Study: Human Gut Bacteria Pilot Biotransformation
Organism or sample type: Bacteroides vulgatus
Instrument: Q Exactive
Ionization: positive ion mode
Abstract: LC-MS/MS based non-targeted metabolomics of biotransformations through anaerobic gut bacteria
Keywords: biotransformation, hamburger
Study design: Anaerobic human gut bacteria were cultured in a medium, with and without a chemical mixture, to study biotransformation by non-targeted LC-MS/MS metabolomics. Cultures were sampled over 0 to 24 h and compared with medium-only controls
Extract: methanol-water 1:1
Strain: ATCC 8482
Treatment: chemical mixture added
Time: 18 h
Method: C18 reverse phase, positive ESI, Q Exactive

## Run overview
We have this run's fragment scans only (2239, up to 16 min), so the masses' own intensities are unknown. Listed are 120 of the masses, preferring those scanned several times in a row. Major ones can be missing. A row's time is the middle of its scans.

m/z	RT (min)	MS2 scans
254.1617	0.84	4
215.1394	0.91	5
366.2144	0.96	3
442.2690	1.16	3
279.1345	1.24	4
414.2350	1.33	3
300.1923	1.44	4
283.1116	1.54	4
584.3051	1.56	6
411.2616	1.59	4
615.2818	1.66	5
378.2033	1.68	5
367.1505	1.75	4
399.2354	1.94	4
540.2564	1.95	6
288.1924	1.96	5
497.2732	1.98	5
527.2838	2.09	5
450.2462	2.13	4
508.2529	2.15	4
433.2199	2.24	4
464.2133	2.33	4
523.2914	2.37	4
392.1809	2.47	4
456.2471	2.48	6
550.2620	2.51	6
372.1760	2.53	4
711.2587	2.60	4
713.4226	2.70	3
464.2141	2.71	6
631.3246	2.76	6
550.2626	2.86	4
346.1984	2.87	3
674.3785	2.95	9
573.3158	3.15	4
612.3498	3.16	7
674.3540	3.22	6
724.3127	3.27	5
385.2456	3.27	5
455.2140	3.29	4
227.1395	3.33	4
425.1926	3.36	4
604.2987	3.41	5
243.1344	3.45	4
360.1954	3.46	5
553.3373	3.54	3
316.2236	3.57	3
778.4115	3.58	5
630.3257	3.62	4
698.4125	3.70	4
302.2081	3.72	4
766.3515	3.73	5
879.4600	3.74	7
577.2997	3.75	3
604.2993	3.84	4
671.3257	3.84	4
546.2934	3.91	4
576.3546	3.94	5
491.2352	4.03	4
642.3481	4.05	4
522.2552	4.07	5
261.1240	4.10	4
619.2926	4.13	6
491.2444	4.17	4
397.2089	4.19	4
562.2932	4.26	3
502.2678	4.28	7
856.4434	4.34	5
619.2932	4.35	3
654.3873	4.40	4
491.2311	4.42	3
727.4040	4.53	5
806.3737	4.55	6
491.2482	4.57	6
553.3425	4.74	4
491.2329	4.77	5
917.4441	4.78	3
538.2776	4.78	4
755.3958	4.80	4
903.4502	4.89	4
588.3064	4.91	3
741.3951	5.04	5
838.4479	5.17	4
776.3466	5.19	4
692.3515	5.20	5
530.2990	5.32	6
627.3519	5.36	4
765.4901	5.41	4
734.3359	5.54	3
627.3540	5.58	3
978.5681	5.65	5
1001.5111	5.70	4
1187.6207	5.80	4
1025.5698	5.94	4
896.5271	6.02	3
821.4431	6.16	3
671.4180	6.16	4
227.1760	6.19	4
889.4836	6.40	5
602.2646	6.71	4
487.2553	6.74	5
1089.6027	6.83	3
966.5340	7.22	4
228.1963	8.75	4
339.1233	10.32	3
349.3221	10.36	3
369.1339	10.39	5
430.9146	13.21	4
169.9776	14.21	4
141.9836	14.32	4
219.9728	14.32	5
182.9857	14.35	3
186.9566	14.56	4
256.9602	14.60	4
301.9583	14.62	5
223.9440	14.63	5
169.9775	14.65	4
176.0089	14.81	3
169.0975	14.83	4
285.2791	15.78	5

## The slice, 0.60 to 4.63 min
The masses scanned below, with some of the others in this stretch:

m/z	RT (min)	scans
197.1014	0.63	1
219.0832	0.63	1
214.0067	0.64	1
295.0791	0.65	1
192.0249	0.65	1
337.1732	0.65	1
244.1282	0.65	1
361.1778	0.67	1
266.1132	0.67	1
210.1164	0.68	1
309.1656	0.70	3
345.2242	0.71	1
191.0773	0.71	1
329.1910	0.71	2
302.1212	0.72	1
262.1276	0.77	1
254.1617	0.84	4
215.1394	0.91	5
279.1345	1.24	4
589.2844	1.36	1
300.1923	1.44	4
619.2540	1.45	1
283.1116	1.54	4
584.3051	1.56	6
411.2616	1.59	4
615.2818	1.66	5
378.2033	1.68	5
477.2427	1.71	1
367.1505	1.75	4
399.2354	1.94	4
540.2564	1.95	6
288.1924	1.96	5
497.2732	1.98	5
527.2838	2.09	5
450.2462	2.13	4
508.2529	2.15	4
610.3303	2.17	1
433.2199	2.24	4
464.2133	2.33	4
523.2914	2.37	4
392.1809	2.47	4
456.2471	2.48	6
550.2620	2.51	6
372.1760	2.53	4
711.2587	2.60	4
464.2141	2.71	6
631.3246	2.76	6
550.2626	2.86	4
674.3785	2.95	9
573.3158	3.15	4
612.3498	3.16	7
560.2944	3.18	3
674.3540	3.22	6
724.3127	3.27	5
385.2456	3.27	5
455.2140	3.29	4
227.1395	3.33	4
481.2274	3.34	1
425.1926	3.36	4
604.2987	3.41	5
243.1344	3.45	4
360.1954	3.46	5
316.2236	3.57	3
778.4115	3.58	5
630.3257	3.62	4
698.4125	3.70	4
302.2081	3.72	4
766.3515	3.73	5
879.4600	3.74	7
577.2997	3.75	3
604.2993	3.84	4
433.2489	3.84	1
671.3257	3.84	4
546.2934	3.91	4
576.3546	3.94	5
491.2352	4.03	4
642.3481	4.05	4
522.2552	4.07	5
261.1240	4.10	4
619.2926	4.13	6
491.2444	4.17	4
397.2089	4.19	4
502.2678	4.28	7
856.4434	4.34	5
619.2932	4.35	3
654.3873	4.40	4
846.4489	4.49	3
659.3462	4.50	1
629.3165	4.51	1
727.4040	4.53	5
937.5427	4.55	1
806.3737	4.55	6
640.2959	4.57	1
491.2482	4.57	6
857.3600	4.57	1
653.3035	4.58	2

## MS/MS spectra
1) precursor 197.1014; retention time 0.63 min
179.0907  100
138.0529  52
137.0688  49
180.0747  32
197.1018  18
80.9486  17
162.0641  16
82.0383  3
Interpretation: C6H14N4O2, seen as [M+Na]+. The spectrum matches Arginine, C(CNC(=N)N)CC(N)C(=O)O (MSI level 2). Belongs to Organic acids and derivatives > Carboxylic acids and derivatives.
Assigned peaks: m/z 137.0688 C5H10N2NaO+ (loss of CH4N2O) | m/z 138.0529 C5H9NNaO2+ (loss of CH5N3) | m/z 179.0907 C6H12N4NaO+ (loss of H2O) | m/z 180.0747 C6H11N3NaO2+ (loss of NH3) | m/z 197.1018 C6H14N4NaO2+ (precursor)

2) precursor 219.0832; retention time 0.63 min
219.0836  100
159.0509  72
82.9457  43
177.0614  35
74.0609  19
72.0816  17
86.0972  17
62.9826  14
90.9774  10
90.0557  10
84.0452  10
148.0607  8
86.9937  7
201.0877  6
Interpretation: Comes out with scan 1, and the two masses fit one molecule, C6H14N4O2, as [M+Na]+ there and [M+2Na-H]+ here. Going by this scan only: No annotation.

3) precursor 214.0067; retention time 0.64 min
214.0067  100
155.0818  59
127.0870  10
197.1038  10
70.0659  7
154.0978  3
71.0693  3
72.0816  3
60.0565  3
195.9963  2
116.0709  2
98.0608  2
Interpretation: No confident match or formula.

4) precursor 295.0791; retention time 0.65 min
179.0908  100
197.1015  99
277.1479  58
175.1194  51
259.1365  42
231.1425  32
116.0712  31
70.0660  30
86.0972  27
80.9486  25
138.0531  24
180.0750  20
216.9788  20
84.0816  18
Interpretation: Ion formula probably C10H19N2O4S2+. The call may need more than this one scan.

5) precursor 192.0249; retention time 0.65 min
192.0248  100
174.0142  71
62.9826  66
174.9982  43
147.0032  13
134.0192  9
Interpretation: Neutral losses: NH3 to 174.9982, H2O to 174.0142, CH3NO to 147.0032, C5H7NO3 to 62.9826.

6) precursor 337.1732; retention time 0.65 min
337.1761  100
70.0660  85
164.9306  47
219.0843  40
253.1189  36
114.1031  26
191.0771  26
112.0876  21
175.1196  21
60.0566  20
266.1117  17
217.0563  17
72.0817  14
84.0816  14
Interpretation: Neutral losses: C6H10O5 to 175.1196. By mass alone: 114.1031 C5H12N3+, 112.0876 C5H10N3+, 84.0816 C5H10N+. Commonly read as 84.0816 (lysine or pipecolate immonium), though other structures fit.

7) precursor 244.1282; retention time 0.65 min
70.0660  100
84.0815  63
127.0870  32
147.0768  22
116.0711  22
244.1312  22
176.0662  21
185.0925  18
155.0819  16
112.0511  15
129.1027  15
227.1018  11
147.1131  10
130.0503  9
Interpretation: Neutral losses: NH3 to 227.1018, C5H8 to 176.0662. By mass alone: 155.0819 C7H11N2O2+, 147.1131 C6H15N2O2+, 147.0768 C5H11N2O3+, 130.0503 C5H8NO3+, 129.1027 C6H13N2O+, 127.0870 C6H11N2O+, 116.0711 C5H10NO2+, 112.0511 C4H6N3O+, 84.0815 C5H10N+. Commonly read as 84.0815 (lysine or pipecolate immonium), though other structures fit.

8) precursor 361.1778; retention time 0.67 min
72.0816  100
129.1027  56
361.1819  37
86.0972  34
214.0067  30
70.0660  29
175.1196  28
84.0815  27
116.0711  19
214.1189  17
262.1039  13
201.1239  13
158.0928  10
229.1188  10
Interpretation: By mass alone: 158.0928 C6H12N3O2+, 129.1027 C6H13N2O+, 116.0711 C5H10NO2+, 86.0972 C5H12N+, 84.0815 C5H10N+. Commonly read as 86.0972 (leucine or isoleucine immonium), 84.0815 (lysine or pipecolate immonium), though other structures fit.

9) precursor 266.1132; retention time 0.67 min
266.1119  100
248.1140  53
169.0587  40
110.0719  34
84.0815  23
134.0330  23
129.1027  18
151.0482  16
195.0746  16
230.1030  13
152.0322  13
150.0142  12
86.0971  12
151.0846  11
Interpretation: Ion formula probably C10H17N3NaO4+. (p = 0.59).
Assigned peaks: m/z 84.0815 C5H10N+ | m/z 86.0971 C5H12N+ | m/z 110.0719 C5H8N3+ | m/z 129.1027 C6H13N2O+ | m/z 134.0330 C4H5N3NaO+ | m/z 151.0482 C5H8N2NaO2+ | m/z 151.0846 C6H12N2NaO+ | m/z 152.0322 C5H7NNaO3+ | m/z 169.0587 C5H10N2NaO3+ (loss of C5H7NO) | m/z 195.0746 C7H12N2NaO3+ (loss of C3H5NO) | m/z 266.1119 C10H17N3NaO4+ (precursor)

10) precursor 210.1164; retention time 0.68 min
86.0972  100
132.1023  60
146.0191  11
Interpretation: Formula candidates: C8H20NO3S+ 0.66. If C8H20NO3S+: assigned product ions: 132.1023 C6H14NO2+, 86.0972 C5H12N+.

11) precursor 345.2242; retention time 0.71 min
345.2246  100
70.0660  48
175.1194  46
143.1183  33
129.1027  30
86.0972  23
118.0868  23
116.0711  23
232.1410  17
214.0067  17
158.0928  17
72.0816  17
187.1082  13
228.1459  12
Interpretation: [M+H]+ of C14H28N6O4; a weak lead is Gly-Ile-Arg, CCC(C)C(NC(=O)CN)C(=O)NC(CCCN=C(N)N)C(=O)O or something close to it. (p = 0.51). Likely class: Polypeptides.
Assigned peaks: m/z 70.0660 C4H8N+ | m/z 72.0816 C4H10N+ | m/z 86.0972 C5H12N+ | m/z 116.0711 C5H10NO2+ | m/z 118.0868 C5H12NO2+ | m/z 129.1027 C6H13N2O+ | m/z 143.1183 C7H15N2O+ | m/z 158.0928 C6H12N3O2+ | m/z 175.1194 C6H15N4O2+ | m/z 187.1082 C8H15N2O3+ | m/z 228.1459 C9H18N5O2+ | m/z 232.1410 C8H18N5O3+ | m/z 345.2246 C14H29N6O4+ (precursor)

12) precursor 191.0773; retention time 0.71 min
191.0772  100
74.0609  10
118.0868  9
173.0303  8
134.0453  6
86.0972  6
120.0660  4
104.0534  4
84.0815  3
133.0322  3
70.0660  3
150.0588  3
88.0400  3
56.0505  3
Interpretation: By mass alone: 120.0660 C4H10NO3+, 88.0400 C3H6NO2+.

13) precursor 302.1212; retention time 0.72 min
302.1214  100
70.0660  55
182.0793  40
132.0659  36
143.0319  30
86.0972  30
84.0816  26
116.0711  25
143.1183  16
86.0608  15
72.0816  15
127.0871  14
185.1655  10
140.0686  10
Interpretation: [M+Na]+ of C11H21NO7; a weak lead is CC(C)C(NC(C=O)C(O)C(O)C(O)CO)C(=O)O or something close to it. (p = 0.58).
Assigned peaks: m/z 70.0660 C4H8N+ | m/z 72.0816 C4H10N+ | m/z 84.0816 C5H10N+ | m/z 86.0608 C4H8NO+ | m/z 86.0972 C5H12N+ | m/z 116.0711 C5H10NO2+ | m/z 132.0659 C5H10NO3+ | m/z 140.0686 C5H11NNaO2+ | m/z 143.0319 C4H8NaO4+ | m/z 182.0793 C7H13NNaO3+ | m/z 302.1214 C11H21NNaO7+ (precursor)
Chance of each structure for C11H21NO7 [M+Na]+: CC(C)C(NC(C=O)C(O)C(O)C(O)CO)C(=O)O, p=0.31 | CC(C)C(NC1OC(CO)C(O)C(O)C1O)C(=O)O, p=0.04 | something else, p=0.65

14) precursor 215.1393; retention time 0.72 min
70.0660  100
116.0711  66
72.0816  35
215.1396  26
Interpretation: [M+H]+ of C10H18N2O3; probably Valylproline, CC(C)C(N)C(=O)N1CCCC1C(=O)O or a near isomer. (p = 0.74). Likely class: Carboxylic acids and derivatives.
Assigned peaks: m/z 70.0660 C4H8N+ | m/z 72.0816 C4H10N+ | m/z 116.0711 C5H10NO2+ (loss of C5H9NO) | m/z 215.1396 C10H19N2O3+ (precursor)

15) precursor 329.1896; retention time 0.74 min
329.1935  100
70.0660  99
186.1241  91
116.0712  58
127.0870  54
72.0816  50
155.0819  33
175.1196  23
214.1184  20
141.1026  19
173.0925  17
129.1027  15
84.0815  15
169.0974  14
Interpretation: By mass alone: 173.0925 C7H13N2O3+, 169.0974 C8H13N2O2+, 155.0819 C7H11N2O2+, 141.1026 C7H13N2O+, 129.1027 C6H13N2O+, 127.0870 C6H11N2O+, 116.0712 C5H10NO2+, 84.0815 C5H10N+.

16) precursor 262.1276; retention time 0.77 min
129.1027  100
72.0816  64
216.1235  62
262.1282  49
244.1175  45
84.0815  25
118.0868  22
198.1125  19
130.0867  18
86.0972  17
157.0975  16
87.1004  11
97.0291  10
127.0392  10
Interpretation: Neutral losses: H2O to 244.1175, CH2O2 + H2O to 198.1125. By mass alone: 157.0975 C7H13N2O2+, 130.0867 C6H12NO2+, 129.1027 C6H13N2O+, 127.0392 C6H7O3+, 118.0868 C5H12NO2+, 97.0291 C5H5O2+, 86.0972 C5H12N+, 84.0815 C5H10N+, 72.0816 C4H10N+. Commonly read as 86.0972 (leucine or isoleucine immonium), 84.0815 (lysine or pipecolate immonium), though other structures fit.

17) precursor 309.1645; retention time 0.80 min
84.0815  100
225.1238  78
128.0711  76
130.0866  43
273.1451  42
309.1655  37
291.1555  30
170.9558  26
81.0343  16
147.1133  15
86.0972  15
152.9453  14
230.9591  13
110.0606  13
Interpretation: By mass alone: 147.1133 C6H15N2O2+, 130.0866 C6H12NO2+, 128.0711 C6H10NO2+, 110.0606 C6H8NO+, 86.0972 C5H12N+, 84.0815 C5H10N+, 81.0343 C5H5O+. Commonly read as 84.0815 (lysine or pipecolate immonium), though other structures fit.

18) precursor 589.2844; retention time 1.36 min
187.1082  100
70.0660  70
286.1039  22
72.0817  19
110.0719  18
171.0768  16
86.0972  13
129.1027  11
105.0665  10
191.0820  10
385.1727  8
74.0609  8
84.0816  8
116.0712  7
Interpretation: Likely formula C24H40N6O11 ([M+H]+, ion C24H41N6O11+). (p = 0.89).
Assigned peaks: m/z 70.0660 C4H8N+ | m/z 72.0817 C4H10N+ | m/z 74.0609 C3H8NO+ | m/z 84.0816 C5H10N+ | m/z 86.0972 C5H12N+ | m/z 105.0665 C3H9N2O2+ | m/z 110.0719 C5H8N3+ | m/z 116.0712 C5H10NO2+ | m/z 129.1027 C6H13N2O+ | m/z 171.0768 C7H11N2O3+ | m/z 187.1082 C8H15N2O3+ | m/z 191.0820 C10H11N2O2+ | m/z 286.1039 C11H16N3O6+

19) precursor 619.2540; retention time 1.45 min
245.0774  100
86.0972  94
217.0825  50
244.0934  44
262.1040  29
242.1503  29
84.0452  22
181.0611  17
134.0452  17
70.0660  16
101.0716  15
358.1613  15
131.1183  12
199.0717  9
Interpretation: By mass alone: 131.1183 C6H15N2O+, 101.0716 C4H9N2O+, 86.0972 C5H12N+, 84.0452 C4H6NO+. Commonly read as 86.0972 (leucine or isoleucine immonium), 84.0452 (glutamate or glutamine fragment), though other structures fit.

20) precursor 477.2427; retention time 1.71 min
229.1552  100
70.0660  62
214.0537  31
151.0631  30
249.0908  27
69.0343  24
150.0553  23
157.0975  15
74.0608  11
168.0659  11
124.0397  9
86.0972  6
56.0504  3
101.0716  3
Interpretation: By mass alone: 168.0659 C8H10NO3+, 157.0975 C7H13N2O2+, 124.0397 C6H6NO2+, 86.0972 C5H12N+, 74.0608 C3H8NO+.

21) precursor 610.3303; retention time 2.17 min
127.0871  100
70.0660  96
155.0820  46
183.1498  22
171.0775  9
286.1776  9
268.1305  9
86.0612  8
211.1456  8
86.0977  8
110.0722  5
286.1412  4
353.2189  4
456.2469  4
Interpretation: By mass alone: 171.0775 C7H11N2O3+, 155.0820 C7H11N2O2+, 127.0871 C6H11N2O+.

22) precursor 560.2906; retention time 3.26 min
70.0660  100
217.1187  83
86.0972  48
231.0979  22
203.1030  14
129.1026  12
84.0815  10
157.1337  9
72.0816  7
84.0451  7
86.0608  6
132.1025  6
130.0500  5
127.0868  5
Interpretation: By mass alone: 157.1337 C8H17N2O+, 132.1025 C6H14NO2+, 130.0500 C5H8NO3+, 129.1026 C6H13N2O+, 127.0868 C6H11N2O+, 86.0972 C5H12N+, 86.0608 C4H8NO+, 84.0815 C5H10N+, 84.0451 C4H6NO+. Commonly read as 86.0972 (leucine or isoleucine immonium), though other structures fit.

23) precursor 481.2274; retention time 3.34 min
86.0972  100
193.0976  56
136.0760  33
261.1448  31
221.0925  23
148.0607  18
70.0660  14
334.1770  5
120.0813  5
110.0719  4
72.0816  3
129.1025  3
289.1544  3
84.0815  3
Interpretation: By mass alone: 136.0760 C8H10NO+, 86.0972 C5H12N+. Commonly read as 136.0760 (tyrosine immonium), 86.0972 (leucine or isoleucine immonium), though other structures fit.

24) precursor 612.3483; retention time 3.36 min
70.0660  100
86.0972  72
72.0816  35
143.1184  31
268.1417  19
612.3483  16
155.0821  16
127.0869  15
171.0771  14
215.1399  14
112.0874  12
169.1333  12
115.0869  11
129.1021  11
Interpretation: Likely formula C26H45N9O8 ([M+H]+, ion C26H46N9O8+). (p = 0.76).
Assigned peaks: m/z 70.0660 C4H8N+ | m/z 72.0816 C4H10N+ | m/z 86.0972 C5H12N+ | m/z 112.0874 C5H10N3+ | m/z 115.0869 C5H11N2O+ | m/z 127.0869 C6H11N2O+ | m/z 129.1021 C6H13N2O+ | m/z 143.1184 C7H15N2O+ | m/z 155.0821 C7H11N2O2+ | m/z 169.1333 C9H17N2O+ | m/z 171.0771 C7H11N2O3+ | m/z 215.1399 C10H19N2O3+ | m/z 268.1417 C11H18N5O3+ | m/z 612.3483 C26H46N9O8+ (precursor)

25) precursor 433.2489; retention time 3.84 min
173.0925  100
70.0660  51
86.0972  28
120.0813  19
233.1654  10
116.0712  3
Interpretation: By mass alone: 173.0925 C7H13N2O3+, 120.0813 C8H10N+, 86.0972 C5H12N+. Commonly read as 120.0813 (phenylalanine immonium), 86.0972 (leucine or isoleucine immonium), though other structures fit.

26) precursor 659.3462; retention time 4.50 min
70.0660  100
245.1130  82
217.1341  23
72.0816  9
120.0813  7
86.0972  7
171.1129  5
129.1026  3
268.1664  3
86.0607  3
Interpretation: By mass alone: 120.0813 C8H10N+, 86.0972 C5H12N+, 72.0816 C4H10N+.

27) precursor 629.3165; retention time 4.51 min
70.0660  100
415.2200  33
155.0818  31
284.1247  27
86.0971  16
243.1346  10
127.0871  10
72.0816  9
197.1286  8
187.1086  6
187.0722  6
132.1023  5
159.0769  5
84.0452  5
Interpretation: Likely formula C27H44N6O11 ([M+H]+, ion C27H45N6O11+). (p = 0.77).
Assigned peaks: m/z 70.0660 C4H8N+ | m/z 72.0816 C4H10N+ | m/z 84.0452 C4H6NO+ | m/z 86.0971 C5H12N+ | m/z 127.0871 C6H11N2O+ | m/z 132.1023 C6H14NO2+ | m/z 155.0818 C7H11N2O2+ | m/z 159.0769 C6H11N2O3+ | m/z 187.0722 C7H11N2O4+ | m/z 187.1086 C8H15N2O3+ | m/z 197.1286 C10H17N2O2+ | m/z 243.1346 C11H19N2O4+ | m/z 284.1247 C12H18N3O5+

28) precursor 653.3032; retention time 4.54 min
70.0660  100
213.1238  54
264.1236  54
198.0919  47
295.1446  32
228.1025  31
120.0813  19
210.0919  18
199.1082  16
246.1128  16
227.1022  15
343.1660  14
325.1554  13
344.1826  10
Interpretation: Likely formula C30H44N4O12 ([M+H]+, ion C30H45N4O12+). (p = 0.88). Likely class: Carboxylic acids and derivatives.
Assigned peaks: m/z 70.0660 C4H8N+ | m/z 120.0813 C8H10N+ | m/z 198.0919 C13H12NO+ | m/z 199.1082 C9H15N2O3+ | m/z 210.0919 C14H12NO+ | m/z 213.1238 C10H17N2O3+ | m/z 228.1025 C14H14NO2+ | m/z 246.1128 C14H16NO3+ | m/z 264.1236 C14H18NO4+ | m/z 295.1446 C18H19N2O2+ | m/z 325.1554 C19H21N2O3+ | m/z 343.1660 C19H23N2O4+ | m/z 344.1826 C15H26N3O6+
Chance of each structure for C30H44N4O12 [M+H]+: CC(C)C(NC(=O)C(CCC(=O)O)NC(=O)C1CCCN1C(=O)C(Cc1ccccc1)NCC(=O)C(O)C(O)C(O)CO)C(=O)O (in silico), p=0.12 | something else, p=0.88

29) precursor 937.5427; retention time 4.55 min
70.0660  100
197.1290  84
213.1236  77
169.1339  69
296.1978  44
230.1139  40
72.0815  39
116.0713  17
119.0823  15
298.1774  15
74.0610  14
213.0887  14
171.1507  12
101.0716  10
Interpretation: By mass alone: 169.1339 C9H17N2O+, 119.0823 C4H11N2O2+, 116.0713 C5H10NO2+, 101.0716 C4H9N2O+, 72.0815 C4H10N+.

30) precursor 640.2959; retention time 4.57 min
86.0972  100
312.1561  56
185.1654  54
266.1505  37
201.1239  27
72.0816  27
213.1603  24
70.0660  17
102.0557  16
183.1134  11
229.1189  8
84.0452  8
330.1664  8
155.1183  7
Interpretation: Likely formula C25H46N5O12P ([M+H]+, ion C25H47N5O12P+). (p = 0.73).
Assigned peaks: m/z 70.0660 C4H8N+ | m/z 72.0816 C4H10N+ | m/z 84.0452 C4H6NO+ | m/z 86.0972 C5H12N+ | m/z 102.0557 C4H8NO2+ | m/z 155.1183 C8H15N2O+ | m/z 183.1134 C9H15N2O2+ | m/z 185.1654 C10H21N2O+ | m/z 201.1239 C9H17N2O3+ | m/z 213.1603 C11H21N2O2+ | m/z 229.1189 C10H17N2O4+ | m/z 266.1505 C13H20N3O3+ | m/z 312.1561 C14H22N3O5+ | m/z 330.1664 C14H24N3O6+

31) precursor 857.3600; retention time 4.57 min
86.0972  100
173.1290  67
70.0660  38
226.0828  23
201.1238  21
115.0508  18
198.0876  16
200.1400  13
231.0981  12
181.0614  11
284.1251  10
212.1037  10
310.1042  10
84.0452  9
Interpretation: By mass alone: 173.1290 C8H17N2O2+, 115.0508 C4H7N2O2+, 86.0972 C5H12N+, 84.0452 C4H6NO+. Commonly read as 86.0972 (leucine or isoleucine immonium), though other structures fit.

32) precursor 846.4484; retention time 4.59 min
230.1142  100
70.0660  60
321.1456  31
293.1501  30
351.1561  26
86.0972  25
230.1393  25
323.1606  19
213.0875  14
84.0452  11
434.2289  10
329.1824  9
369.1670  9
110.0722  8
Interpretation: By mass alone: 86.0972 C5H12N+, 84.0452 C4H6NO+. Commonly read as 86.0972 (leucine or isoleucine immonium), though other structures fit.

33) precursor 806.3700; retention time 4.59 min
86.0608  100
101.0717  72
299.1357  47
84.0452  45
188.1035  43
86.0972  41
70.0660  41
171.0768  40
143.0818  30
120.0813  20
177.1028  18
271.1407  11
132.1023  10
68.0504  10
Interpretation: By mass alone: 171.0768 C7H11N2O3+, 143.0818 C6H11N2O2+, 132.1023 C6H14NO2+, 120.0813 C8H10N+, 101.0717 C4H9N2O+, 86.0972 C5H12N+, 86.0608 C4H8NO+, 84.0452 C4H6NO+. Commonly read as 120.0813 (phenylalanine immonium), 86.0972 (leucine or isoleucine immonium), 84.0452 (glutamate or glutamine fragment), though other structures fit.

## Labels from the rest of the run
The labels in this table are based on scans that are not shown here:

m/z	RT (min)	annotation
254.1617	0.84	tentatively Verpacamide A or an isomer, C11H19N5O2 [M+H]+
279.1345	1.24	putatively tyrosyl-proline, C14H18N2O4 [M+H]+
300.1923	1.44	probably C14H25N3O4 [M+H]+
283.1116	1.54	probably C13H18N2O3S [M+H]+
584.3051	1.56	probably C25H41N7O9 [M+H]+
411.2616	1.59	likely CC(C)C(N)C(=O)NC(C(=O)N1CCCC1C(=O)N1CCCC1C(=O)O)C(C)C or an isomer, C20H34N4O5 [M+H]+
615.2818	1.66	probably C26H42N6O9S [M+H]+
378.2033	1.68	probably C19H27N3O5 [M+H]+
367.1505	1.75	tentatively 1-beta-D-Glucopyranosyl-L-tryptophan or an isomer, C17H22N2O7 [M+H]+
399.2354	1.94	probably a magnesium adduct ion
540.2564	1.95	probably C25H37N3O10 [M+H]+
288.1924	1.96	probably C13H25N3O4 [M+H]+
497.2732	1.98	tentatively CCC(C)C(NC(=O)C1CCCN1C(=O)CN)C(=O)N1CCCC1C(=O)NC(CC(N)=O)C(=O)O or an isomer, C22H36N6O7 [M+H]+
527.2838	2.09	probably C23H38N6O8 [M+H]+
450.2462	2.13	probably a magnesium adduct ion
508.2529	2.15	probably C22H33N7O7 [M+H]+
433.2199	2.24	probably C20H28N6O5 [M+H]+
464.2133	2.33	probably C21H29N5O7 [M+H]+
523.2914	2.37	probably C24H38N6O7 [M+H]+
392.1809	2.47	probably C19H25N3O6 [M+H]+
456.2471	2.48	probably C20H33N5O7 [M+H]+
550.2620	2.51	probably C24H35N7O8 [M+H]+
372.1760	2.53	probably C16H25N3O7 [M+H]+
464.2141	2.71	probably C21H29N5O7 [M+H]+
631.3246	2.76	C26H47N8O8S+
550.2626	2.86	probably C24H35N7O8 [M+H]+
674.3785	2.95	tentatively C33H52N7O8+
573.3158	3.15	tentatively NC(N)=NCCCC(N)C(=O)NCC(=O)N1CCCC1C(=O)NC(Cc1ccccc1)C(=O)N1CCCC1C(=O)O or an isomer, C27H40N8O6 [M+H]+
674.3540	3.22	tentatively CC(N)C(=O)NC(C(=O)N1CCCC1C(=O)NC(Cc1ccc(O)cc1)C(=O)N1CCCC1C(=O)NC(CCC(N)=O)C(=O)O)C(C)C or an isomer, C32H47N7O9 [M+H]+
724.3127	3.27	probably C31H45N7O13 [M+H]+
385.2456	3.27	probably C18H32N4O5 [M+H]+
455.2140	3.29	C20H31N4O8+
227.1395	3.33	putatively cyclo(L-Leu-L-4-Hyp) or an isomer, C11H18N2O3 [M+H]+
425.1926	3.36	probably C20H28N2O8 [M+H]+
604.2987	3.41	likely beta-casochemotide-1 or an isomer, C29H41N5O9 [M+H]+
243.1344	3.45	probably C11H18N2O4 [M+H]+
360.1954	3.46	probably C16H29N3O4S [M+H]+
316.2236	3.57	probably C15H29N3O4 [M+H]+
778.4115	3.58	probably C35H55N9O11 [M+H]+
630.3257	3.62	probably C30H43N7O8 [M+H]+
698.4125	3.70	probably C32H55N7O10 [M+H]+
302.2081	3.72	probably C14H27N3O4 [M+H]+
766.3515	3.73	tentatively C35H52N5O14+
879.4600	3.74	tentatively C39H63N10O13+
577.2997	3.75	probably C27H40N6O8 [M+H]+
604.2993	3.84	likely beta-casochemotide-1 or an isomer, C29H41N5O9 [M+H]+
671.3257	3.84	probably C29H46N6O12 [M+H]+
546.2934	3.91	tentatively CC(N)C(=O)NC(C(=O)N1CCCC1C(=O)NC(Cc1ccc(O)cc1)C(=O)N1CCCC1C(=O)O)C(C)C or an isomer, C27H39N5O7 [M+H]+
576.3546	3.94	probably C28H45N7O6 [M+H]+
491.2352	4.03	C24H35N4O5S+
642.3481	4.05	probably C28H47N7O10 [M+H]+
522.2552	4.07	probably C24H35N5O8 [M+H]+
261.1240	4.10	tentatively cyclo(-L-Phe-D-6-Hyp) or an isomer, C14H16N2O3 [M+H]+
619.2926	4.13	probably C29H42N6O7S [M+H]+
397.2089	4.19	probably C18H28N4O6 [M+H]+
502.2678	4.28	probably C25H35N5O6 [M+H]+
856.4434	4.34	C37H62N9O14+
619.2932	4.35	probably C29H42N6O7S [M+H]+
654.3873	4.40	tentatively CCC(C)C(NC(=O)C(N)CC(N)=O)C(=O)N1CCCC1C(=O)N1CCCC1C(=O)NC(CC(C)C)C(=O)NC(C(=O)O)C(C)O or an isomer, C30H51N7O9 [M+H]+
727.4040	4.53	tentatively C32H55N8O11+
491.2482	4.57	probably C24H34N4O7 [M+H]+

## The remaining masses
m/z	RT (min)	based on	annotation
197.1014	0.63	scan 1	putatively Arginine, C6H14N4O2 [M+Na]+
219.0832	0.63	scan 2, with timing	probably [M+2Na-H]+ of the molecule that gives 197.1014 (putatively Arginine)
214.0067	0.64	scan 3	unknown
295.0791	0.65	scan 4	tentatively C10H19N2O4S2+
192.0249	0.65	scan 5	unknown
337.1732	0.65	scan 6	unknown
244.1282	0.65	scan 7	unknown
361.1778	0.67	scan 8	unknown
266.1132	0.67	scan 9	tentatively C10H17N3NaO4+
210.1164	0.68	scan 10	unknown
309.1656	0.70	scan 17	unknown
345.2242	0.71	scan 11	tentatively Gly-Ile-Arg or an isomer, C14H28N6O4 [M+H]+
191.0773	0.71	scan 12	unknown
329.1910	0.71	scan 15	unknown
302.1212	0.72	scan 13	tentatively CC(C)C(NC(C=O)C(O)C(O)C(O)CO)C(=O)O or an isomer, C11H21NO7 [M+Na]+
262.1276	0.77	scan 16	unknown
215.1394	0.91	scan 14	likely Valylproline or an isomer, C10H18N2O3 [M+H]+
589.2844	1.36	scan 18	probably C24H40N6O11 [M+H]+
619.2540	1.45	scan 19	unknown
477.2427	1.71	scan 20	unknown
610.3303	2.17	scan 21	unknown
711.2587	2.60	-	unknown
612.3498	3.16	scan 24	probably C26H45N9O8 [M+H]+
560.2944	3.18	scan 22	unknown
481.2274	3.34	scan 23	unknown
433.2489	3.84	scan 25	unknown
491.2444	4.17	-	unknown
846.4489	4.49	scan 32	unknown
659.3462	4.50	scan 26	unknown
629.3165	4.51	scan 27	probably C27H44N6O11 [M+H]+
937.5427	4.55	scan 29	unknown
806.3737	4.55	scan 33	unknown
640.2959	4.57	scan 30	probably C25H46N5O12P [M+H]+
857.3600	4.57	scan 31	unknown
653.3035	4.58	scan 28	probably C30H44N4O12 [M+H]+

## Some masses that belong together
- At 0.63 min, 2 masses probably come from one molecule, putatively Arginine (C6H14N4O2): 197.1014 [M+Na]+ and 219.0832 [M+2Na-H]+.